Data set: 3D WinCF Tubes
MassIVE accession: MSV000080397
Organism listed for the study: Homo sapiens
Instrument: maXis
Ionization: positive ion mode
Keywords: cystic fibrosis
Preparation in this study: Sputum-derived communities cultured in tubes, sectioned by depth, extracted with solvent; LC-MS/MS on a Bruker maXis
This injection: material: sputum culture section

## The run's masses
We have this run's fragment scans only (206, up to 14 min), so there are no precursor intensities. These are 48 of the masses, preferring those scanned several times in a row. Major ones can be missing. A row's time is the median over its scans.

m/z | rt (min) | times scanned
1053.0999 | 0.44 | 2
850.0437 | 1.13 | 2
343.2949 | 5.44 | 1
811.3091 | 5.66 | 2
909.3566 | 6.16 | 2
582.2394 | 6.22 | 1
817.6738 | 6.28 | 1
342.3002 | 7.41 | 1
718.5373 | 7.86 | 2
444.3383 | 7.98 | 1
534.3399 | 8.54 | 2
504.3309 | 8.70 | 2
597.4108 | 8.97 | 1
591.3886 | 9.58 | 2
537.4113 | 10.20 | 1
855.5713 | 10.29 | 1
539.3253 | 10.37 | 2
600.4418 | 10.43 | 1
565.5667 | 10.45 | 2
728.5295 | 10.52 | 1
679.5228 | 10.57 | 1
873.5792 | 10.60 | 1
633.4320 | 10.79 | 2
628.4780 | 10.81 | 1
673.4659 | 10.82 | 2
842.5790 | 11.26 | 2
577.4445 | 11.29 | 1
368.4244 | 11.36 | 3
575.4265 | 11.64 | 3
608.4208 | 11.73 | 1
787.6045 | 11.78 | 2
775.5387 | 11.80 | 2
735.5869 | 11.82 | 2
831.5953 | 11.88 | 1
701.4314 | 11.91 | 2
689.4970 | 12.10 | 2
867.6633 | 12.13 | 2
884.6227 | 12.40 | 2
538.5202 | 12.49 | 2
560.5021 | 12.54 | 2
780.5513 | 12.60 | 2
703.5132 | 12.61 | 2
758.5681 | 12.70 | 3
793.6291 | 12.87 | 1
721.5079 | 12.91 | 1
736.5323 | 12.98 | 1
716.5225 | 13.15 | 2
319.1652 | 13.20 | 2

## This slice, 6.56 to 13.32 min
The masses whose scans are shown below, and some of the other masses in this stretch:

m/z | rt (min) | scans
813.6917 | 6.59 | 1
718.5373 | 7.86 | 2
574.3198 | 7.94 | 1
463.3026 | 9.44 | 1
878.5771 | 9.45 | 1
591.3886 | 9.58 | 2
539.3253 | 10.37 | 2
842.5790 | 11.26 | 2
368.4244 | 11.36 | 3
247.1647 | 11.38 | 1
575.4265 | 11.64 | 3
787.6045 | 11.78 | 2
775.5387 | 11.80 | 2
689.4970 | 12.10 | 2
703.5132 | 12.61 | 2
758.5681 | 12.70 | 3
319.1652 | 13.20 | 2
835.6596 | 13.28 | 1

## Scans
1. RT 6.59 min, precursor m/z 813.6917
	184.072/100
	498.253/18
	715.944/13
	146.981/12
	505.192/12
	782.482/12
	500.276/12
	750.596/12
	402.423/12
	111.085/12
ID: Best ion formula, uncertain: C47H94N2O6P+. A better scan would help confirm this.

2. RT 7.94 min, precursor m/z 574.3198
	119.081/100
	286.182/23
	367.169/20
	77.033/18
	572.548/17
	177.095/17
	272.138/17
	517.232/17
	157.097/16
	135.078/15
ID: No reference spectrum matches. No formula scored well.

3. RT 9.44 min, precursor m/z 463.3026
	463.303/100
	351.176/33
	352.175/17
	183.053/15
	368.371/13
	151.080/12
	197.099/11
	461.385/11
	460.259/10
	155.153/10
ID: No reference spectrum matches. No formula scored well. Fragments with one fitting formula: 155.153 C9H19N2+.

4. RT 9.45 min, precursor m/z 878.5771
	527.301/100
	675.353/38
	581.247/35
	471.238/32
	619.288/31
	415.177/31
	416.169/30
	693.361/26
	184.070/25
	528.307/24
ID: Best ion formula, uncertain: C45H85NO13P+.

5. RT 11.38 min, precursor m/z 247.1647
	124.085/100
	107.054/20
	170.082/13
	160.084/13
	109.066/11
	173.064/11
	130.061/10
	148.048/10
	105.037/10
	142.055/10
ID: Best ion formula, uncertain: C12H19N6+. The call may need more than this one scan.

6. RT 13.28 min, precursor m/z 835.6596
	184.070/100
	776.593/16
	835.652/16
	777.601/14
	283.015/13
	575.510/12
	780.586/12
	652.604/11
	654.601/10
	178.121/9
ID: Best ion formula, uncertain: C47H93N2NaO6P+. Another ion of the same compound would help confirm this.

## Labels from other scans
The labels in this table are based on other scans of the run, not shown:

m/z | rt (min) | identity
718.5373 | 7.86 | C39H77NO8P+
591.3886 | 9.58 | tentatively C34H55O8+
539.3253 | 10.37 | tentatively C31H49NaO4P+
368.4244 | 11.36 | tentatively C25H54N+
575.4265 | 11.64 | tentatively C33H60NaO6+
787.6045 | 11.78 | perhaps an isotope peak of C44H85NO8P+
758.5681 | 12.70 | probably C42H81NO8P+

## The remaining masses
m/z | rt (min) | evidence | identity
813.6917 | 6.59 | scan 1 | tentatively C47H94N2O6P+
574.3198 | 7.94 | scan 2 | not assigned
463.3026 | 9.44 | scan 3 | not assigned
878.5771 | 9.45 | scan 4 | tentatively C45H85NO13P+
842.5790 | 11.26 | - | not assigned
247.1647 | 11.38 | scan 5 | tentatively C12H19N6+
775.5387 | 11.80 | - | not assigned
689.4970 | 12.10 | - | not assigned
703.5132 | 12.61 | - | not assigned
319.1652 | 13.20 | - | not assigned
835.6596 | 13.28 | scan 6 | tentatively C47H93N2NaO6P+